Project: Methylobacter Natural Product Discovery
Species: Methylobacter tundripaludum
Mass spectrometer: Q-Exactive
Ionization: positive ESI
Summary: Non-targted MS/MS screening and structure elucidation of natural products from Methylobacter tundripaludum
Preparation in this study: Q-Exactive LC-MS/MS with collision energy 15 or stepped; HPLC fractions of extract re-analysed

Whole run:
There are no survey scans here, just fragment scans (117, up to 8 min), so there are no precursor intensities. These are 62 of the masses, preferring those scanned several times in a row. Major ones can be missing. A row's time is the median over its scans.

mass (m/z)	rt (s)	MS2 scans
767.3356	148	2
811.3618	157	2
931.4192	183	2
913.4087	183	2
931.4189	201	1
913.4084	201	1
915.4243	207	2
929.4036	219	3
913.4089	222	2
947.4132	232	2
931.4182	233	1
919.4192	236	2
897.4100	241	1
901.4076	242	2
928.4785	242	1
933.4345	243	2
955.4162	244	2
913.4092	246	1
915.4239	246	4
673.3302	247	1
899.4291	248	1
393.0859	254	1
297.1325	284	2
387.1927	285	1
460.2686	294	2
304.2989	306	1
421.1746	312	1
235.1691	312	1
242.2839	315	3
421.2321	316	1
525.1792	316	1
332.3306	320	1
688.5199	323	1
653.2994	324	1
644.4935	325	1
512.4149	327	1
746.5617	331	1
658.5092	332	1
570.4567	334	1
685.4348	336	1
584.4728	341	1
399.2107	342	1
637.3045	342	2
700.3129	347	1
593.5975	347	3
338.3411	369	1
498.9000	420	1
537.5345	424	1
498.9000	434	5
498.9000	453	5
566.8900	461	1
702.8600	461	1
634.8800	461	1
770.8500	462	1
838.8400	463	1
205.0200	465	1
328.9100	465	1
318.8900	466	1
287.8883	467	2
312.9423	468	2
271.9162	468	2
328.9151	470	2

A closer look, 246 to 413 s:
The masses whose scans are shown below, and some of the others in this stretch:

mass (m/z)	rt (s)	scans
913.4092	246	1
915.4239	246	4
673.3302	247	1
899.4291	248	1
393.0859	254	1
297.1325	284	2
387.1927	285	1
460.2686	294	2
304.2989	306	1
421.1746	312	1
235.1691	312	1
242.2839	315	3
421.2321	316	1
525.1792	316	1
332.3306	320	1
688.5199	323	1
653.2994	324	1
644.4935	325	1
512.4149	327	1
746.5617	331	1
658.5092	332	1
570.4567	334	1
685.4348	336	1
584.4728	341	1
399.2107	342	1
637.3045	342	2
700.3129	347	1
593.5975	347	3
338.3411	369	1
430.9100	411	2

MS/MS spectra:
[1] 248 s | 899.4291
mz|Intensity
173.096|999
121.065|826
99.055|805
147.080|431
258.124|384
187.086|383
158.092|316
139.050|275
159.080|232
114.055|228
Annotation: Tentative composition C46H59N8O11+. Confidence 0.56.
Peak assignments:
258.124 C14H16N3O2+
187.086 C11H11N2O+
173.096 C12H13O+
159.080 C11H11O+
158.092 C6H12N3O2+
147.080 C10H11O+
139.050 C6H7N2O2+
121.065 C8H9O+
114.055 C5H8NO2+
99.055 C4H7N2O+

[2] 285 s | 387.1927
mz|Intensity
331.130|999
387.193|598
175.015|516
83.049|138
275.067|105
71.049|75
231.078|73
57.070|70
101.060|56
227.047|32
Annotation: Tentative composition C21H27N2O5+. Confidence 0.75.
Peak assignments:
387.193 C21H27N2O5+ precursor
331.130 C17H19N2O5+ loss of C4H8
275.067 C13H11N2O5+
101.060 C5H9O2+
83.049 C5H7O+
71.049 C4H7O+
57.070 C4H9+

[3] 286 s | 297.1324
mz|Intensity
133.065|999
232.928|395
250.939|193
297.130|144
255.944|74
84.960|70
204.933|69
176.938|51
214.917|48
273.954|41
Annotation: Ion C15H21O6+, likely [M+H]+ of C15H20O6; structure open. Confidence 0.84.
Peak assignments:
297.130 C15H21O6+ precursor
133.065 C9H9O+

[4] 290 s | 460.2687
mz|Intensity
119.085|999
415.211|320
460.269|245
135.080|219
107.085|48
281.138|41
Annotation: Losses from the precursor: C2H7N to 415.211. Ranked ion formulas (unconfirmed): C26H38NO6+, score 0.83. Assuming C26H38NO6+: assigned ions: 415.211 C24H31O6+, 281.138 C15H21O5+, 135.080 C9H11O+, 119.085 C9H11+, 107.085 C8H11+.

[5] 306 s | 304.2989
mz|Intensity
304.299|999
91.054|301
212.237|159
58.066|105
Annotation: Benzododecinium, CCCCCCCCCCCC[N+](C)(C)Cc1ccccc1 or a close isomer (C21H38N, [M]+). Confidence 0.97.
Peak assignments:
304.299 C21H38N+ precursor
212.237 C14H30N+ loss of C7H8
91.054 C7H7+
58.066 C3H8N+

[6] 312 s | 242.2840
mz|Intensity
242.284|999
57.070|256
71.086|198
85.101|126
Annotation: Ion formula C16H36N+; adduct and structure open. Confidence 1.00. Class: Organonitrogen compounds.
Peak assignments:
242.284 C16H36N+ precursor
85.101 C6H13+
71.086 C5H11+
57.070 C4H9+

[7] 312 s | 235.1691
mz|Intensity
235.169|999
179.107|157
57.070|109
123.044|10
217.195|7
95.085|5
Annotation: [M+H]+ of C15H22O2; a weak lead is 3,5-Ditert-butyl-4-hydroxybenzaldehyde, CC(C)(C)c1cc(C=O)cc(C(C)(C)C)c1O or something close to it. Confidence 0.59.
Possible structures for C15H22O2 [M+H]+ (probability):
3,5-Ditert-butyl-4-hydroxybenzaldehyde, CC(C)(C)c1cc(C=O)cc(C(C)(C)C)c1O: 0.44
3,5-Di-tert-butylsalicylaldehyde, CC(C)(C)c1cc(C=O)c(O)c(C(C)(C)C)c1: 0.06
other: 0.50
Peak assignments:
235.169 C15H23O2+ precursor
179.107 C11H15O2+ loss of C4H8
123.044 C7H7O2+
57.070 C4H9+

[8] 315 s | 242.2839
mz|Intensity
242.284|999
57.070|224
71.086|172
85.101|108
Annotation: Ion formula C16H36N+; adduct and structure open. Confidence 1.00. Class: Organonitrogen compounds.
Peak assignments:
242.284 C16H36N+ precursor
85.101 C6H13+
71.086 C5H11+
57.070 C4H9+

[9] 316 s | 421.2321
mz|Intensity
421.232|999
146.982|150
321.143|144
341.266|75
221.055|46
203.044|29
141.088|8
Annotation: Ion C18H39NaO7P+, likely [M+Na]+ of C18H39O7P; structure open. Confidence 0.99.
Possible structures for C18H39O7P [M+Na]+ (probability):
Tri(butoxyethyl)phosphate, CCCCOCCOP(=O)(OCCOCCCC)OCCOCCCC: 0.17
other: 0.83
Peak assignments:
421.232 C18H39NaO7P+ precursor
341.266 C18H38NaO4+ loss of HPO3
321.143 C12H27NaO6P+
221.055 C6H15NaO5P+
203.044 C6H13NaO4P+
146.982 C2H5NaO4P+
141.088 C6H14NaO2+

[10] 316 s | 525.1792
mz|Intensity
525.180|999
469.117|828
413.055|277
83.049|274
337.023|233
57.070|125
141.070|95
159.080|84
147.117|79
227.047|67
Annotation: Ion C25H35O8P2+, likely [M+H]+ of C25H34O8P2; structure open. Confidence 0.76.
Possible structures for C25H34O8P2 [M+H]+ (probability):
CC(C)(C)c1ccc(OP2(=O)OCC3(CO2)COP(=O)(Oc2ccc(C(C)(C)C)cc2)OC3)cc1 (in silico): 0.09
CC(C)(C)c1ccccc1OP1(=O)OCC2(CO1)COP(=O)(Oc1ccccc1C(C)(C)C)OC2 (in silico): 0.04
other: 0.87
Peak assignments:
525.180 C25H35O8P2+ precursor
469.117 C21H27O8P2+ loss of C4H8
413.055 C17H19O8P2+
337.023 C11H15O8P2+
227.047 C10H12O4P+
159.080 C11H11O+
147.117 C11H15+
141.070 C11H9+
83.049 C5H7O+
57.070 C4H9+

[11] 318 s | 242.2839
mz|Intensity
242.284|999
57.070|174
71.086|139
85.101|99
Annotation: Ion formula C16H36N+; adduct and structure open. Confidence 1.00. Class: Organonitrogen compounds.
Peak assignments:
242.284 C16H36N+ precursor
85.101 C6H13+
71.086 C5H11+
57.070 C4H9+

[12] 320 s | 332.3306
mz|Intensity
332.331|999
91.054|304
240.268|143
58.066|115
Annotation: Benzyl-dimethyl-tetradecylammonium, CCCCCCCCCCCCCC[N+](C)(C)Cc1ccccc1 or a close isomer (C23H42N, [M]+). Confidence 0.97.
Peak assignments:
332.331 C23H42N+ precursor
240.268 C16H34N+ loss of C7H8
91.054 C7H7+
58.066 C3H8N+

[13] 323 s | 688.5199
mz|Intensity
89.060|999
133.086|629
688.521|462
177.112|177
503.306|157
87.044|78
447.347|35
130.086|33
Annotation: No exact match. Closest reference: Polidocanol, CCCCCCCCCCCCOCCOCCOCCOCCOCCOCCOCCOCCOCCO ([M+NH4]+ 600.4681), shifted by +88.0524 (+C4H8O2). Formula C34H70O12, [M+NH4]+. The scaffold is a hypothesis.
Peak assignments:
688.521 C34H74NO12+ precursor
503.306 C22H47O12+
177.112 C8H17O4+
133.086 C6H13O3+
89.060 C4H9O2+
87.044 C4H7O2+

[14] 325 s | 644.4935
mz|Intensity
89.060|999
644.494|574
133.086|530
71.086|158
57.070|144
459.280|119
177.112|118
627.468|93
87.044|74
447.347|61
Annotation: [M+NH4]+ of C32H66O11; a weak lead is CCCCCCCCCCCCOCCOCCOCCOCCOCCOCCOCCOCCOCCOCCO or something close to it. Confidence 0.51.
Peak assignments:
644.494 C32H70NO11+ precursor
627.468 C32H67O11+ loss of NH3
459.280 C20H43O11+
177.112 C8H17O4+
133.086 C6H13O3+
89.060 C4H9O2+
87.044 C4H7O2+
71.086 C5H11+
57.070 C4H9+

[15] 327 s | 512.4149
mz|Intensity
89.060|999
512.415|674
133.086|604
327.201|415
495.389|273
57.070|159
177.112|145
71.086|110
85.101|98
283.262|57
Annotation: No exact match. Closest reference: Polidocanol, CCCCCCCCCCCCOCCOCCOCCOCCOCCOCCOCCOCCOCCO ([M+NH4]+ 600.4681), shifted by -88.0524 (-C4H8O2). That gives C26H54O8 ([M+NH4]+). The link is tentative.
Peak assignments:
512.415 C26H58NO8+ precursor
495.389 C26H55O8+ loss of NH3
327.201 C14H31O8+
177.112 C8H17O4+
133.086 C6H13O3+
89.060 C4H9O2+
85.101 C6H13+
71.086 C5H11+
57.070 C4H9+

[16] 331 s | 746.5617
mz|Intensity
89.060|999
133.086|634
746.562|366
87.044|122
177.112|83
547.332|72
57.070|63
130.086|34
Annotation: Ion C37H80NO13+, likely [M+NH4]+ of C37H76O13; structure open. Confidence 0.87.
Possible structures for C37H76O13 [M+NH4]+ (probability):
CCCCCCCCCCCCCOCCOCCOCCOCCOCCOCCOCCOCCOCCOCCOCCOCCO: 0.46
CC(C)CCCCCCCCCCOCCOCCOCCOCCOCCOCCOCCOCCOCCOCCOCCOCCO: 0.04
other: 0.50
Peak assignments:
746.562 C37H80NO13+ precursor
547.332 C24H51O13+
177.112 C8H17O4+
133.086 C6H13O3+
89.060 C4H9O2+
87.044 C4H7O2+
57.070 C4H9+

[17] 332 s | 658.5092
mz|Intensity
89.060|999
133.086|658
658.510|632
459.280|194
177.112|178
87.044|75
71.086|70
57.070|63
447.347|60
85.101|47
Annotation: Ion C33H72NO11+, likely [M+NH4]+ of C33H68O11; structure open. Confidence 0.78. Class: Organooxygen compounds.
Possible structures for C33H68O11 [M+NH4]+ (probability):
C13-Alcohol-10-ethoxylate, CCCCCCCCCCCCCOCCOCCOCCOCCOCCOCCOCCOCCOCCOCCO: 0.23
CCCCCCCCCCCC(C)OCCOCCOCCOCCOCCOCCOCCOCCOCCOCCO: 0.20
CC(C)CCCCCCCCCCOCCOCCOCCOCCOCCOCCOCCOCCOCCOCCO: 0.05
other: 0.52
Peak assignments:
658.510 C33H72NO11+ precursor
459.280 C20H43O11+
177.112 C8H17O4+
133.086 C6H13O3+
89.060 C4H9O2+
87.044 C4H7O2+
85.101 C6H13+
71.086 C5H11+
57.070 C4H9+

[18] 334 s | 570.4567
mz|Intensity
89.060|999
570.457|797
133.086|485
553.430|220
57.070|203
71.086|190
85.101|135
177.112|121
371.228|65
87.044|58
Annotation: [M+NH4]+ of C29H60O9; a weak lead is CCCCCCCCCCCCCOCCOCCOCCOCCOCCOCCOCCOCCO or something close to it. Confidence 0.53.
Peak assignments:
570.457 C29H64NO9+ precursor
553.430 C29H61O9+ loss of NH3
371.228 C16H35O9+
177.112 C8H17O4+
133.086 C6H13O3+
89.060 C4H9O2+
87.044 C4H7O2+
85.101 C6H13+
71.086 C5H11+
57.070 C4H9+

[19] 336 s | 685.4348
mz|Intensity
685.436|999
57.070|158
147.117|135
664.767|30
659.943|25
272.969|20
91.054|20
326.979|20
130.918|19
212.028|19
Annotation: Tentative composition C42H63NaO4P+. Another ion of the same compound would help confirm this.

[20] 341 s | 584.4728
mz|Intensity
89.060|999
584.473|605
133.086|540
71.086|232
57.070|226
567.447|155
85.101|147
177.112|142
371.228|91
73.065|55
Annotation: Ion C30H66NO9+, likely [M+NH4]+ of C30H62O9; structure open. Confidence 0.96.
Possible structures for C30H62O9 [M+NH4]+ (probability):
CCCCCCCCCCCCCCOCCOCCOCCOCCOCCOCCOCCOCCO: 0.50
other: 0.50
Peak assignments:
584.473 C30H66NO9+ precursor
567.447 C30H63O9+ loss of NH3
371.228 C16H35O9+
177.112 C8H17O4+
133.086 C6H13O3+
89.060 C4H9O2+
85.101 C6H13+
73.065 C4H9O+
71.086 C5H11+
57.070 C4H9+

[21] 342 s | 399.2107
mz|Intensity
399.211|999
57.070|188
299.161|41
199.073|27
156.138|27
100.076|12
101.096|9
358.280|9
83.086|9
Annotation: Low-mass fragments fit 156.138 C9H18NO+, 57.070 C4H9+.

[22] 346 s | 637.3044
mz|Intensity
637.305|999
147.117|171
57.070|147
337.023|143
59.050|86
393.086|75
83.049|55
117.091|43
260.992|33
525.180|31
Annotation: Tentative composition C33H51O8P2+. Confidence 0.51.
Possible structures for C33H50O8P2 [M+H]+ (probability):
CC(C)(C)c1ccc(OP2(=O)OCC3(CO2)COP(=O)(Oc2ccc(C(C)(C)C)cc2C(C)(C)C)OC3)c(C(C)(C)C)c1: 0.43
other: 0.57
Peak assignments:
637.305 C33H51O8P2+ precursor
525.180 C25H35O8P2+
393.086 C15H23O8P2+
337.023 C11H15O8P2+
260.992 C5H11O8P2+
147.117 C11H15+
117.091 C6H13O2+
83.049 C5H7O+
59.050 C3H7O+
57.070 C4H9+

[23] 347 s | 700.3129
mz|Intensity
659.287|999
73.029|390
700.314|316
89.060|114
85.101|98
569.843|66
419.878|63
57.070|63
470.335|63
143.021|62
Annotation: Low-mass fragments fit 89.060 C4H9O2+, 85.101 C6H13+, 73.029 C3H5O2+, 57.070 C4H9+.

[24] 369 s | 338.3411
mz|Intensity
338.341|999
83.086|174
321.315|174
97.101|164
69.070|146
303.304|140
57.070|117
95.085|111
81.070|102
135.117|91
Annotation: Lipid FA 22:1 amide (C22H43NO, [M+H]+), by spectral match.
Peak assignments:
338.341 C22H44NO+ precursor
321.315 C22H41O+ loss of NH3
303.304 C22H39+ loss of H2O + NH3
135.117 C10H15+
97.101 C7H13+
95.085 C7H11+
83.086 C6H11+
81.070 C6H9+
69.070 C5H9+
57.070 C4H9+

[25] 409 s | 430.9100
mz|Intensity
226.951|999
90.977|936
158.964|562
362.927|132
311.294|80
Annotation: Likely salt cluster ion. Confidence 0.80.

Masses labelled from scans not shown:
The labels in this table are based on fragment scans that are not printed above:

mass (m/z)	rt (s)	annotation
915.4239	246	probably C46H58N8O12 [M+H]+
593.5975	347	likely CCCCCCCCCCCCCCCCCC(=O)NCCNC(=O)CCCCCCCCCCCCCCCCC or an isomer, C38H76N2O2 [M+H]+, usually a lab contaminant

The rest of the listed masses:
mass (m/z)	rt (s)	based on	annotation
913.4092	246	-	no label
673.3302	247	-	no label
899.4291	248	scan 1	tentatively C46H59N8O11+
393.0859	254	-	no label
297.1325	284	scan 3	probably C15H20O6 [M+H]+
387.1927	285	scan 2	tentatively C21H27N2O5+
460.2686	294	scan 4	no label
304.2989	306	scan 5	Benzododecinium or an isomer, C21H38N [M]+, usually a lab contaminant
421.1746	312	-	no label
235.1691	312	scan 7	tentatively 3,5-Ditert-butyl-4-hydroxybenzaldehyde or an isomer, C15H22O2 [M+H]+, usually a lab contaminant
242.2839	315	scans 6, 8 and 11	C16H36N+
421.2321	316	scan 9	probably C18H39O7P [M+Na]+
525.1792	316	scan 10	probably C25H34O8P2 [M+H]+
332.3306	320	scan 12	Benzyl-dimethyl-tetradecylammonium or an isomer, C23H42N [M]+, usually a lab contaminant
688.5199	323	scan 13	probably C34H70O12 [M+NH4]+
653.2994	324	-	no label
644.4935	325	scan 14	tentatively CCCCCCCCCCCCOCCOCCOCCOCCOCCOCCOCCOCCOCCOCCO or an isomer, C32H66O11 [M+NH4]+, usually a lab contaminant
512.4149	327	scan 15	probably C26H54O8 [M+NH4]+
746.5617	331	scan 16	probably C37H76O13 [M+NH4]+
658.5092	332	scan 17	probably C33H68O11 [M+NH4]+
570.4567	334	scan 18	tentatively CCCCCCCCCCCCCOCCOCCOCCOCCOCCOCCOCCOCCO or an isomer, C29H60O9 [M+NH4]+, usually a lab contaminant
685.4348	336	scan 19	tentatively C42H63NaO4P+
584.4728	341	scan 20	probably C30H62O9 [M+NH4]+
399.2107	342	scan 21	no label
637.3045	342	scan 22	tentatively C33H51O8P2+
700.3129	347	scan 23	no label
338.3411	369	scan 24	putatively FA 22:1 amide, C22H43NO [M+H]+, usually a lab contaminant
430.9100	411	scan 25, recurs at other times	probably a salt cluster ion (perhaps background, or a peak's tail)